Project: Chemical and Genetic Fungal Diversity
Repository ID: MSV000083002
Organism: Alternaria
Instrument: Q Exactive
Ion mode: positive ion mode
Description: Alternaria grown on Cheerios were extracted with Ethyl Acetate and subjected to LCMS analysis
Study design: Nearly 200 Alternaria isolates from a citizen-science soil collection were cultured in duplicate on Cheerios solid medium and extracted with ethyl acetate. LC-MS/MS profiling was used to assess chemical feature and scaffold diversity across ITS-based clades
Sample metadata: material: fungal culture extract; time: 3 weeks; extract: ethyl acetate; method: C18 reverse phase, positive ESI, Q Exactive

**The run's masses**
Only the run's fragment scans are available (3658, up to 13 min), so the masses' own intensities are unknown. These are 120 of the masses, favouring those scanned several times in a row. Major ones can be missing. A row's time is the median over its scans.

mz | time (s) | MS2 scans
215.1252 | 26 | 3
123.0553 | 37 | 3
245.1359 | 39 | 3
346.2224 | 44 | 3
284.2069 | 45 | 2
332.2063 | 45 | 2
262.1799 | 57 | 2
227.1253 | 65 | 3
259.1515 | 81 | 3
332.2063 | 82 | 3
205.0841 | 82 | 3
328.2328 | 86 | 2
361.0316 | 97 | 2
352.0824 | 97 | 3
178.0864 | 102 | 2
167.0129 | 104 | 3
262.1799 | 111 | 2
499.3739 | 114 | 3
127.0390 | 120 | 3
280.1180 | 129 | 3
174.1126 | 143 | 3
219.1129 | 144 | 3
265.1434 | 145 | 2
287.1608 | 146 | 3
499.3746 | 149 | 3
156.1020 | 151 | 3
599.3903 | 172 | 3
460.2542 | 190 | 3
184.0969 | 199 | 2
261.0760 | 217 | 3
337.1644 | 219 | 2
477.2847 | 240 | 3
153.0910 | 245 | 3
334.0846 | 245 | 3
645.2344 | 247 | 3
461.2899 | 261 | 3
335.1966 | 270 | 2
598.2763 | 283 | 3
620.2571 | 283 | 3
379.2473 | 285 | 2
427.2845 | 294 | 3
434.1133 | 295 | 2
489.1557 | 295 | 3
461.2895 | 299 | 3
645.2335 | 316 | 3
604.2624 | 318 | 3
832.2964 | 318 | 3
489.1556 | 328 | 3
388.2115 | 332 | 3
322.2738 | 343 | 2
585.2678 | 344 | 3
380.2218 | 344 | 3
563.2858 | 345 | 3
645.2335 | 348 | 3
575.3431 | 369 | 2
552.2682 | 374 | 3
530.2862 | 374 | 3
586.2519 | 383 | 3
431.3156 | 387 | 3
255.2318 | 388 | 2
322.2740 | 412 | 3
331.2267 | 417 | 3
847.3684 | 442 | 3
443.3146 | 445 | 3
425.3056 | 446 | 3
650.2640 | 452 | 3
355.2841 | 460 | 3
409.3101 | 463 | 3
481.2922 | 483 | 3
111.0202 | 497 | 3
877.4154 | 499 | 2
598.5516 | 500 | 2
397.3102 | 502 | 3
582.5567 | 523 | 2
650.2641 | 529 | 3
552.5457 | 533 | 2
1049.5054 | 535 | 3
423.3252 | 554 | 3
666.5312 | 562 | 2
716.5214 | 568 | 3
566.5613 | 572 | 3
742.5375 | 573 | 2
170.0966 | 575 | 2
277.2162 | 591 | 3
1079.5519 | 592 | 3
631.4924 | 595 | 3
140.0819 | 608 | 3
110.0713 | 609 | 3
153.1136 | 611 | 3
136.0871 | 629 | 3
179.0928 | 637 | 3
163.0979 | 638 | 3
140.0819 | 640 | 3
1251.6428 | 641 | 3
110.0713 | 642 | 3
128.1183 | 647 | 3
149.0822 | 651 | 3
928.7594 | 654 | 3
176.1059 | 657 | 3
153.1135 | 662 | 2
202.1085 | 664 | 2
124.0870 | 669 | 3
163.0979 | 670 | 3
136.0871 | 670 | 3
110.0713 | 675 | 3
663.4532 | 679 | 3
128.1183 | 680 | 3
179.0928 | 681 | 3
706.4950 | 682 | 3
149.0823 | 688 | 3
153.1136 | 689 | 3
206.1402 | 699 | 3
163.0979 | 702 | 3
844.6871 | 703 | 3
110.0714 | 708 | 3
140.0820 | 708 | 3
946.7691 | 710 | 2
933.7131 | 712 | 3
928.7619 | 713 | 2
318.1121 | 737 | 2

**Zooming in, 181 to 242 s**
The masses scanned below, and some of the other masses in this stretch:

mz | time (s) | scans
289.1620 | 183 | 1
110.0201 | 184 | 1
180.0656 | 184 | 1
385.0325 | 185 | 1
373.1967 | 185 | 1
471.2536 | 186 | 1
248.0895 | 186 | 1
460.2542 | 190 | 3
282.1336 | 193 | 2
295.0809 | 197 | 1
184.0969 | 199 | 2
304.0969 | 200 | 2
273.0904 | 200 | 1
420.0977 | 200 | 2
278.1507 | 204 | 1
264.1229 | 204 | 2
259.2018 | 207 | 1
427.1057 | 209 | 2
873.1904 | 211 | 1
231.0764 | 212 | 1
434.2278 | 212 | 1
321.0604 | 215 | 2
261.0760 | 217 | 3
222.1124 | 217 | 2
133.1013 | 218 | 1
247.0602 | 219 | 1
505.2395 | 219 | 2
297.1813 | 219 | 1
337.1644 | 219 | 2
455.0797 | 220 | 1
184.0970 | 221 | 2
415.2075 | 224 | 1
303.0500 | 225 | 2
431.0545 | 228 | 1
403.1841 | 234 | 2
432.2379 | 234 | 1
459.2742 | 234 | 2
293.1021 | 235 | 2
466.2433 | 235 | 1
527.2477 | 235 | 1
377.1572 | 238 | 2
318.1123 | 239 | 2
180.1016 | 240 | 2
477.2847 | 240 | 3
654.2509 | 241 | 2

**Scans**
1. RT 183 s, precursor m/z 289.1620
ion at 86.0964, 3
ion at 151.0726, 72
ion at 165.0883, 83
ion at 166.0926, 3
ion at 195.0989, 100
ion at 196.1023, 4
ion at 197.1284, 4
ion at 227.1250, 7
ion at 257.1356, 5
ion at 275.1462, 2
[M+H]+ of C10H20N6O4; best candidate, uncertain: COCN(CO)c1nc(N)nc(N(COC)COC)n1. Estimated probability 0.50. Class: Organooxygen compounds.
Possible structures for C10H20N6O4 [M+H]+ (probability):
- COCN(CO)c1nc(N)nc(N(COC)COC)n1, p=0.50
- COCNc1nc(NCOC)nc(N(CO)COC)n1, p=0.13
- none of these, p=0.37
Annotated peaks:
- m/z 257.1356 C9H17N6O3+ loss of CH4O
- m/z 227.1250 C8H15N6O2+ loss of C2H6O2
- m/z 195.0989 C7H11N6O+

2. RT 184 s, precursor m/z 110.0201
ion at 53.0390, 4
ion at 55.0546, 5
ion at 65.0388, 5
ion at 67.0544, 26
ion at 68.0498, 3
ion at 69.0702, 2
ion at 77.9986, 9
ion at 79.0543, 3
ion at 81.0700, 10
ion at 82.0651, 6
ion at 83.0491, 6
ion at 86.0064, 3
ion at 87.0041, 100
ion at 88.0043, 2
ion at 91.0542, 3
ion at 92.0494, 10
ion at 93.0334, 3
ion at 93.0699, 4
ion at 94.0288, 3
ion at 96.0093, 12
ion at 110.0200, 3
Not annotated.

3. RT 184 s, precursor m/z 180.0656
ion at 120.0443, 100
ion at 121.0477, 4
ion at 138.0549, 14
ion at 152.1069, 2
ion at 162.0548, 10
[M+H]+ of C9H9NO3; best candidate, uncertain: N-Acetylanthranilic acid, CC(=O)Nc1ccccc1C(=O)O. Estimated probability 0.68.
Possible structures for C9H9NO3 [M+H]+ (probability):
- N-Acetylanthranilic acid, CC(=O)Nc1ccccc1C(=O)O, p=0.68
- 4-Acetamidobenzoic acid, CC(=O)Nc1ccc(C(=O)O)cc1, p=0.04
- none of these, p=0.28
Annotated peaks:
- m/z 162.0548 C9H8NO2+ loss of H2O
- m/z 138.0549 C7H8NO2+ loss of C2H2O
- m/z 120.0443 C7H6NO+ loss of C2H4O2

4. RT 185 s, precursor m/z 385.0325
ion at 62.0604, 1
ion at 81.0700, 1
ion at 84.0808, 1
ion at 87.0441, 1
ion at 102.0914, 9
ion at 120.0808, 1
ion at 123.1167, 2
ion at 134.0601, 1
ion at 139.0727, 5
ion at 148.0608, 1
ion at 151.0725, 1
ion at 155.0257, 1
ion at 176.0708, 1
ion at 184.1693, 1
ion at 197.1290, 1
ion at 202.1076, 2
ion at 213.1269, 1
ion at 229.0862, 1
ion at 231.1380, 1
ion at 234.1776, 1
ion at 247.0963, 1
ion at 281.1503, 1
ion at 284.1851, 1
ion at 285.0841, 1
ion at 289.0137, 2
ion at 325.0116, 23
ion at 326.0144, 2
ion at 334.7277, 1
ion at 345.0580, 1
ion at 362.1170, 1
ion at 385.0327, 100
Tentative composition C14H16Cl2N2NaO5+. This ion alone may not settle the call. Estimated probability 0.66.
Annotated peaks:
- m/z 385.0327 C14H16Cl2N2NaO5+ precursor
- m/z 325.0116 C12H12Cl2N2NaO3+ loss of C2H4O2
- m/z 289.0137 C11H11Cl2N2O3+ loss of C3H5NaO2
- m/z 202.1076 C9H16NO4+
- m/z 176.0708 C10H10NO2+
- m/z 155.0257 C8H8ClO+
- m/z 139.0727 C6H12NaO2+
- m/z 134.0601 C8H8NO+
- m/z 123.1167 C9H15+
- m/z 120.0808 C8H10N+
- m/z 102.0914 C5H12NO+
- m/z 84.0808 C5H10N+
- m/z 81.0700 C6H9+

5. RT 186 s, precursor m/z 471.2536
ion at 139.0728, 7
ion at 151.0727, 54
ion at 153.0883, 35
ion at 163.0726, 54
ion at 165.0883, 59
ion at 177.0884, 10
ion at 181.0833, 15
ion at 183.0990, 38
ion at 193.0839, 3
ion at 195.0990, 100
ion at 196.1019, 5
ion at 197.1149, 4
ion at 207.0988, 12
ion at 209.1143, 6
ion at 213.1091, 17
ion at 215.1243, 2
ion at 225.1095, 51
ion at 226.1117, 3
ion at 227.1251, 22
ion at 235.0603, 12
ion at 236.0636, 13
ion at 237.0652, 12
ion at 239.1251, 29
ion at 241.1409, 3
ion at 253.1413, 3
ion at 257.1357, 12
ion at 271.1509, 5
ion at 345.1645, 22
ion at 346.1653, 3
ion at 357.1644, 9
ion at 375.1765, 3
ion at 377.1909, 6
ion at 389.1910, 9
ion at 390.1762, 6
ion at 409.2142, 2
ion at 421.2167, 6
No confident match or formula.

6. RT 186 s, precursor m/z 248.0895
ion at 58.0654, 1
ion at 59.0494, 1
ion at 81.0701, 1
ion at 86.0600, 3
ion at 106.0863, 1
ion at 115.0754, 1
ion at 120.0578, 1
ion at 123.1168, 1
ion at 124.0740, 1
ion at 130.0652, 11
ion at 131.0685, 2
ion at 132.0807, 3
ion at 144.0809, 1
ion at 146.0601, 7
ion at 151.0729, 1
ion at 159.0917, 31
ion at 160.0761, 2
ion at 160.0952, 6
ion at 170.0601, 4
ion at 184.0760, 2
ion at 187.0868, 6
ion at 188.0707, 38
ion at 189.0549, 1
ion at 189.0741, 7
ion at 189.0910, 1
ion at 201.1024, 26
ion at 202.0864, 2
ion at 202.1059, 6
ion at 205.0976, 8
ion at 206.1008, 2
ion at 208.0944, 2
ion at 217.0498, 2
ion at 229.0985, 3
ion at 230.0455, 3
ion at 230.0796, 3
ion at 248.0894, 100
Ion formula C11H15NNaO4+; adduct and structure open. This ion alone may not settle the call.

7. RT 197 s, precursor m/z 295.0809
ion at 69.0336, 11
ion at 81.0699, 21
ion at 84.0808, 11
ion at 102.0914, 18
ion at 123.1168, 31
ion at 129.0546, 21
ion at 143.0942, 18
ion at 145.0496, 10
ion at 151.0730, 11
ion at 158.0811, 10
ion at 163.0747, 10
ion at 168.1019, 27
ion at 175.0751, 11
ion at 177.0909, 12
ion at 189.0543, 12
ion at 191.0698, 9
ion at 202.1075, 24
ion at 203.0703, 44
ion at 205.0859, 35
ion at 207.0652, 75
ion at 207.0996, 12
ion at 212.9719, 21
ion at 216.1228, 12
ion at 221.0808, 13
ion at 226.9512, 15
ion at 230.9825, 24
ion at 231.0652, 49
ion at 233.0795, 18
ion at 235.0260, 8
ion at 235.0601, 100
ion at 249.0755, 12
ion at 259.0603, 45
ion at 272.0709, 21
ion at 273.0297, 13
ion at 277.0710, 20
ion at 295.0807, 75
Neutral losses: H2O to 277.0710, 2 H2O to 259.0603, C2H4O2 to 235.0601, CH2O2 + H2O to 231.0652. Small ions: 158.0811 C7H12NO3+, 145.0496 C6H9O4+, 129.0546 C6H9O3+, 102.0914 C5H12NO+, 84.0808 C5H10N+, 81.0699 C6H9+, 69.0336 C4H5O+.

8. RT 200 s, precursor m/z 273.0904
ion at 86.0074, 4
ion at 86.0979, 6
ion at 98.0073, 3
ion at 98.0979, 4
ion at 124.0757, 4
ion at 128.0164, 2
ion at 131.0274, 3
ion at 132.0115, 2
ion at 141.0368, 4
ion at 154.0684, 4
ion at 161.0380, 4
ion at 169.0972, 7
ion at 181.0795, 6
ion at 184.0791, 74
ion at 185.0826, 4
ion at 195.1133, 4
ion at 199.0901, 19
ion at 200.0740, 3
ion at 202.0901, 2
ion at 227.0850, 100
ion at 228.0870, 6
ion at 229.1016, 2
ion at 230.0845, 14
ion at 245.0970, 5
Ion C11H17N2O4S+, likely [M+H]+ of C11H16N2O4S; structure open. Estimated probability 0.76.
Annotated peaks:
- m/z 230.0845 C10H16NO3S+ loss of HNCO
- m/z 227.0850 C10H15N2O2S+ loss of CH2O2
- m/z 199.0901 C9H15N2OS+ loss of C2H2O3
- m/z 195.1133 C10H15N2O2+ loss of CH2O2S
- m/z 184.0791 C9H14NOS+ loss of C2H3NO3
- m/z 181.0795 C9H13N2S+ loss of C2H4O4
- m/z 169.0972 C8H13N2O2+
- m/z 124.0757 C7H10NO+

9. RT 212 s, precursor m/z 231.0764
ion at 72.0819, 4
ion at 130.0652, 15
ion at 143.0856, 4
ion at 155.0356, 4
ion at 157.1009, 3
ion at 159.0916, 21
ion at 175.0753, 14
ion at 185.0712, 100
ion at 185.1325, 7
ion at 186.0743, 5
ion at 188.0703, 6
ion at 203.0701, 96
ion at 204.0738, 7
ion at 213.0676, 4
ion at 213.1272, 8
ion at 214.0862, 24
Ion formula C12H11N2O3+; adduct and structure open. Estimated probability 0.96.
Annotated peaks:
- m/z 188.0703 C11H10NO2+ loss of HNCO
- m/z 185.0712 C11H9N2O+ loss of CH2O2
- m/z 175.0753 C11H11O2+ loss of CN2O
- m/z 159.0916 C10H11N2+ loss of C2O3
- m/z 143.0856 C11H11+ loss of CN2O3
- m/z 130.0652 C9H8N+

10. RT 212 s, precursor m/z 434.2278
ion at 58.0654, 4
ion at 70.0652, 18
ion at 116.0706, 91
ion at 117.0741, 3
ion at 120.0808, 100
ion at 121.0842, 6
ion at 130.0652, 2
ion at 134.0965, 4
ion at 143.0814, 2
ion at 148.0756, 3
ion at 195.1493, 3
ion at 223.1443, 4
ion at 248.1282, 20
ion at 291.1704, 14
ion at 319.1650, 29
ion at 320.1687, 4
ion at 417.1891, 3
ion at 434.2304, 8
Tentative composition C22H32N3O6+. Estimated probability 0.51.
Annotated peaks:
- m/z 434.2304 C22H32N3O6+ precursor
- m/z 319.1650 C17H23N2O4+
- m/z 291.1704 C16H23N2O3+
- m/z 248.1282 C14H18NO3+
- m/z 120.0808 C8H10N+
- m/z 116.0706 C5H10NO2+
- m/z 70.0652 C4H8N+

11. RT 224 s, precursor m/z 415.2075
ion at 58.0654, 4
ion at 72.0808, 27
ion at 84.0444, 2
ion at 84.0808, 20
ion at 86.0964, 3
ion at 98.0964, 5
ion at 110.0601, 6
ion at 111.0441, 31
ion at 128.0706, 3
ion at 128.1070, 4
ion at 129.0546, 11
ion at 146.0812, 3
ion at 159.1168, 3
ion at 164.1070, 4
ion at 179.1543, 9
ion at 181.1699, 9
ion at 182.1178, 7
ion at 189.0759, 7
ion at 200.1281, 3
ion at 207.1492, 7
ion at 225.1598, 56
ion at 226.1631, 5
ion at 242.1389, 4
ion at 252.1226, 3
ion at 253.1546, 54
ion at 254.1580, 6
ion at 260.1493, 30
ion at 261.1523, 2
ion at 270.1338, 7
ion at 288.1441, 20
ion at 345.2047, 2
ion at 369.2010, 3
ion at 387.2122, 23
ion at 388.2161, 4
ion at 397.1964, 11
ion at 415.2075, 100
C19H31N2O8+ fits the precursor's mass; [M+H]+ of C19H30N2O8. Structure not assigned.
Annotated peaks:
- m/z 415.2075 C19H31N2O8+ precursor
- m/z 397.1964 C19H29N2O7+ loss of H2O
- m/z 387.2122 C18H31N2O7+ loss of CO
- m/z 369.2010 C18H29N2O6+ loss of CH2O2
- m/z 288.1441 C13H22NO6+
- m/z 270.1338 C13H20NO5+
- m/z 260.1493 C12H22NO5+
- m/z 253.1546 C13H21N2O3+
- m/z 252.1226 C13H18NO4+
- m/z 242.1389 C12H20NO4+
- m/z 225.1598 C12H21N2O2+
- m/z 207.1492 C12H19N2O+
- m/z 200.1281 C10H18NO3+
- m/z 189.0759 C8H13O5+
- m/z 182.1178 C10H16NO2+
- m/z 181.1699 C11H21N2+
- m/z 179.1543 C11H19N2+
- m/z 164.1070 C10H14NO+
- m/z 159.1168 C12H15+
- m/z 146.0812 C6H12NO3+
- m/z 129.0546 C6H9O3+
- m/z 128.1070 C7H14NO+
- m/z 128.0706 C6H10NO2+
- m/z 111.0441 C6H7O2+
- m/z 110.0601 C6H8NO+
- m/z 98.0964 C6H12N+
- m/z 86.0964 C5H12N+
- m/z 84.0808 C5H10N+
- m/z 84.0444 C4H6NO+
- m/z 72.0808 C4H10N+
- m/z 58.0654 C3H8N+

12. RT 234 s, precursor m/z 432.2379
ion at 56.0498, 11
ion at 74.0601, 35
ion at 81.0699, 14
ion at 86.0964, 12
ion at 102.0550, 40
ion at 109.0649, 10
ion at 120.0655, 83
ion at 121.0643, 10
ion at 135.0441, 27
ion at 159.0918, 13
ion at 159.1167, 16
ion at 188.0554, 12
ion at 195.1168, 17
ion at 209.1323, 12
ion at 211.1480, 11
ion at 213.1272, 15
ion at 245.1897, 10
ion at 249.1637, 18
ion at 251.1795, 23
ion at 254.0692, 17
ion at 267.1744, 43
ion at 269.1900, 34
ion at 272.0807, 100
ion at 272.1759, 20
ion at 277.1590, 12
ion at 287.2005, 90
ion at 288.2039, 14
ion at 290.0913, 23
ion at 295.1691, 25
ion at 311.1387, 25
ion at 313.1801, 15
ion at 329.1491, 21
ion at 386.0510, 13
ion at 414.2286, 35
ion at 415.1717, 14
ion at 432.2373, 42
Tentative composition C24H34NO6+. Estimated probability 0.59.
Annotated peaks:
- m/z 432.2373 C24H34NO6+ precursor
- m/z 414.2286 C24H32NO5+ loss of H2O
- m/z 313.1801 C20H25O3+
- m/z 295.1691 C20H23O2+
- m/z 287.2005 C19H27O2+
- m/z 269.1900 C19H25O+
- m/z 267.1744 C19H23O+
- m/z 251.1795 C19H23+
- m/z 249.1637 C19H21+
- m/z 245.1897 C17H25O+
- m/z 213.1272 C15H17O+
- m/z 211.1480 C16H19+
- m/z 209.1323 C16H17+
- m/z 195.1168 C15H15+
- m/z 188.0554 C7H10NO5+
- m/z 159.1167 C12H15+
- m/z 135.0441 C8H7O2+
- m/z 121.0643 C8H9O+
- m/z 120.0655 C4H10NO3+
- m/z 109.0649 C7H9O+
- m/z 102.0550 C4H8NO2+
- m/z 86.0964 C5H12N+
- m/z 81.0699 C6H9+
- m/z 74.0601 C3H8NO+
- m/z 56.0498 C3H6N+

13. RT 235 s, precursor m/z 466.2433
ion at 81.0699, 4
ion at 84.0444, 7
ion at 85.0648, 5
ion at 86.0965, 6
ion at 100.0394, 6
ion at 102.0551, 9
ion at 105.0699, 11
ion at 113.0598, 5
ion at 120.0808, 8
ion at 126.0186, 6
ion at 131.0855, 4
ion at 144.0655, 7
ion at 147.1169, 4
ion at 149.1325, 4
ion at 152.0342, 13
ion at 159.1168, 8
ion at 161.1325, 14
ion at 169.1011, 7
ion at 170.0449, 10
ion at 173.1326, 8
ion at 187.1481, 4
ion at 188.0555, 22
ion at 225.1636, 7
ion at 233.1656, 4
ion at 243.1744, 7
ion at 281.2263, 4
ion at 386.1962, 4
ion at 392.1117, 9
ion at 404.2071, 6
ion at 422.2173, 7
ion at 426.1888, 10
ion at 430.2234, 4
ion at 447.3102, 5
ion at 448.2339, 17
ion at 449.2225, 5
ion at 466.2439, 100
Ion formula C24H36NO8+; adduct and structure open. Estimated probability 0.98.
Annotated peaks:
- m/z 466.2439 C24H36NO8+ precursor
- m/z 448.2339 C24H34NO7+ loss of H2O
- m/z 430.2234 C24H32NO6+ loss of 2 H2O
- m/z 422.2173 C22H32NO7+ loss of C2H4O
- m/z 404.2071 C22H30NO6+ loss of C2H6O2
- m/z 386.1962 C22H28NO5+
- m/z 281.2263 C21H29+
- m/z 243.1744 C17H23O+
- m/z 225.1636 C17H21+
- m/z 188.0555 C7H10NO5+
- m/z 187.1481 C14H19+
- m/z 173.1326 C13H17+
- m/z 170.0449 C7H8NO4+
- m/z 169.1011 C13H13+
- m/z 161.1325 C12H17+
- m/z 159.1168 C12H15+
- m/z 152.0342 C7H6NO3+
- m/z 149.1325 C11H17+
- m/z 147.1169 C11H15+
- m/z 144.0655 C6H10NO3+
- m/z 131.0855 C10H11+
- m/z 126.0186 C5H4NO3+
- m/z 120.0808 C8H10N+
- m/z 113.0598 C6H9O2+
- m/z 105.0699 C8H9+
- m/z 102.0551 C4H8NO2+
- m/z 100.0394 C4H6NO2+
- m/z 86.0965 C5H12N+
- m/z 85.0648 C5H9O+
- m/z 84.0444 C4H6NO+
- m/z 81.0699 C6H9+

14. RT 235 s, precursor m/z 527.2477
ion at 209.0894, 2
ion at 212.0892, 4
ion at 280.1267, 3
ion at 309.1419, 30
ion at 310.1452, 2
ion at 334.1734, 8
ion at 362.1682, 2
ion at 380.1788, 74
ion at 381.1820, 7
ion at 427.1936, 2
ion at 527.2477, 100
Ion C25H36N4NaO7+, likely [M+Na]+ of C25H36N4O7; structure open. Estimated probability 0.97. Class: Polypeptides.
Annotated peaks:
- m/z 527.2477 C25H36N4NaO7+ precursor
- m/z 380.1788 C16H27N3NaO6+
- m/z 334.1734 C15H25N3NaO4+
- m/z 309.1419 C13H22N2NaO5+
- m/z 280.1267 C11H19N3NaO4+
- m/z 212.0892 C8H15NNaO4+

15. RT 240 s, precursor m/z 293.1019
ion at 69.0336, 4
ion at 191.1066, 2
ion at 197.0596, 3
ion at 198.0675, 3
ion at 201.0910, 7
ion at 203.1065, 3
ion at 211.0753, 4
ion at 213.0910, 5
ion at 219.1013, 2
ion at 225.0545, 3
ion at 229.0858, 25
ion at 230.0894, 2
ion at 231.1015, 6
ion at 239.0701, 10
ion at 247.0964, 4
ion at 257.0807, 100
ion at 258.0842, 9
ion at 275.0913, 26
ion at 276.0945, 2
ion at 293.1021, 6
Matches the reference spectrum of Altenuene. Formula C15H16O6, ion [M+H]+, structure COc1cc(O)c2c(c1)C1=CC(O)C(O)CC1(C)OC2=O. Stereochemistry is not determined. (Organoheterocyclic compounds > Benzopyrans).
Annotated peaks:
- m/z 293.1021 C15H17O6+ precursor
- m/z 275.0913 C15H15O5+ loss of H2O
- m/z 257.0807 C15H13O4+ loss of 2 H2O
- m/z 247.0964 C14H15O4+ loss of CH2O2
- m/z 239.0701 C15H11O3+ loss of 3 H2O
- m/z 231.1015 C14H15O3+ loss of CH2O3
- m/z 229.0858 C14H13O3+ loss of CH2O2 + H2O
- m/z 225.0545 C14H9O3+
- m/z 219.1013 C13H15O3+ loss of C2H2O3
- m/z 213.0910 C14H13O2+ loss of CH4O4
- m/z 211.0753 C14H11O2+
- m/z 203.1065 C13H15O2+ loss of C2H2O4
- m/z 201.0910 C13H13O2+ loss of C2H4O4
- m/z 197.0596 C13H9O2+
- m/z 191.1066 C12H15O2+

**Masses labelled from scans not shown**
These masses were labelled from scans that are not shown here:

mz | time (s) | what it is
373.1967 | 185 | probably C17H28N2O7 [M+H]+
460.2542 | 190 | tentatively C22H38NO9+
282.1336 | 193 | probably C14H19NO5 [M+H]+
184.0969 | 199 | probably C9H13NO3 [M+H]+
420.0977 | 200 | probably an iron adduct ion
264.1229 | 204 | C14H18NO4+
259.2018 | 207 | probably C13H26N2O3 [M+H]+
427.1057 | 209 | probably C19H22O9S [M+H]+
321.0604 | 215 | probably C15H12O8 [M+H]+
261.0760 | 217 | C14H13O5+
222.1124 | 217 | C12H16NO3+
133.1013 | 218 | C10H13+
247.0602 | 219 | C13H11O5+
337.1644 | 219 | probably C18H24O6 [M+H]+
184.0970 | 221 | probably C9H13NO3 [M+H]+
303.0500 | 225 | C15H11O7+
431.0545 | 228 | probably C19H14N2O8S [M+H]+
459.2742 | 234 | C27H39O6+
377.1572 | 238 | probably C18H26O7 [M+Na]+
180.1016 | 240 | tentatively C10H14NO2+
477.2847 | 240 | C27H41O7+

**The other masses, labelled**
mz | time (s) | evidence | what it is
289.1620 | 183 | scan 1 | tentatively COCN(CO)c1nc(N)nc(N(COC)COC)n1, C10H20N6O4 [M+H]+, usually a lab contaminant
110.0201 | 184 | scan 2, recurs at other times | unknown (perhaps background, or a peak's tail)
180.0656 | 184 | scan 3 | tentatively N-Acetylanthranilic acid, C9H9NO3 [M+H]+
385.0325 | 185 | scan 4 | tentatively C14H16Cl2N2NaO5+
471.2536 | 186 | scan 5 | unknown
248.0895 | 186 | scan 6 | probably C11H15NNaO4+
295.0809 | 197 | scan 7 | unknown
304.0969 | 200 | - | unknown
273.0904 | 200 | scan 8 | probably C11H16N2O4S [M+H]+
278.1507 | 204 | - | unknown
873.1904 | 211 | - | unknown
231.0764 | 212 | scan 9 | C12H11N2O3+
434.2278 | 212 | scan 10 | tentatively C22H32N3O6+
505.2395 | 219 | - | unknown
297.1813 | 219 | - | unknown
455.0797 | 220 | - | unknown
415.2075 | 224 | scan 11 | probably C19H30N2O8 [M+H]+
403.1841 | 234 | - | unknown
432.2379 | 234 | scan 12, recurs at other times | tentatively C24H34NO6+ (perhaps background, or a peak's tail)
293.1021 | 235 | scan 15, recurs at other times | putatively Altenuene, C15H16O6 [M+H]+ (perhaps background, or a peak's tail)
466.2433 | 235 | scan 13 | C24H36NO8+
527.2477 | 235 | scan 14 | probably C25H36N4O7 [M+Na]+
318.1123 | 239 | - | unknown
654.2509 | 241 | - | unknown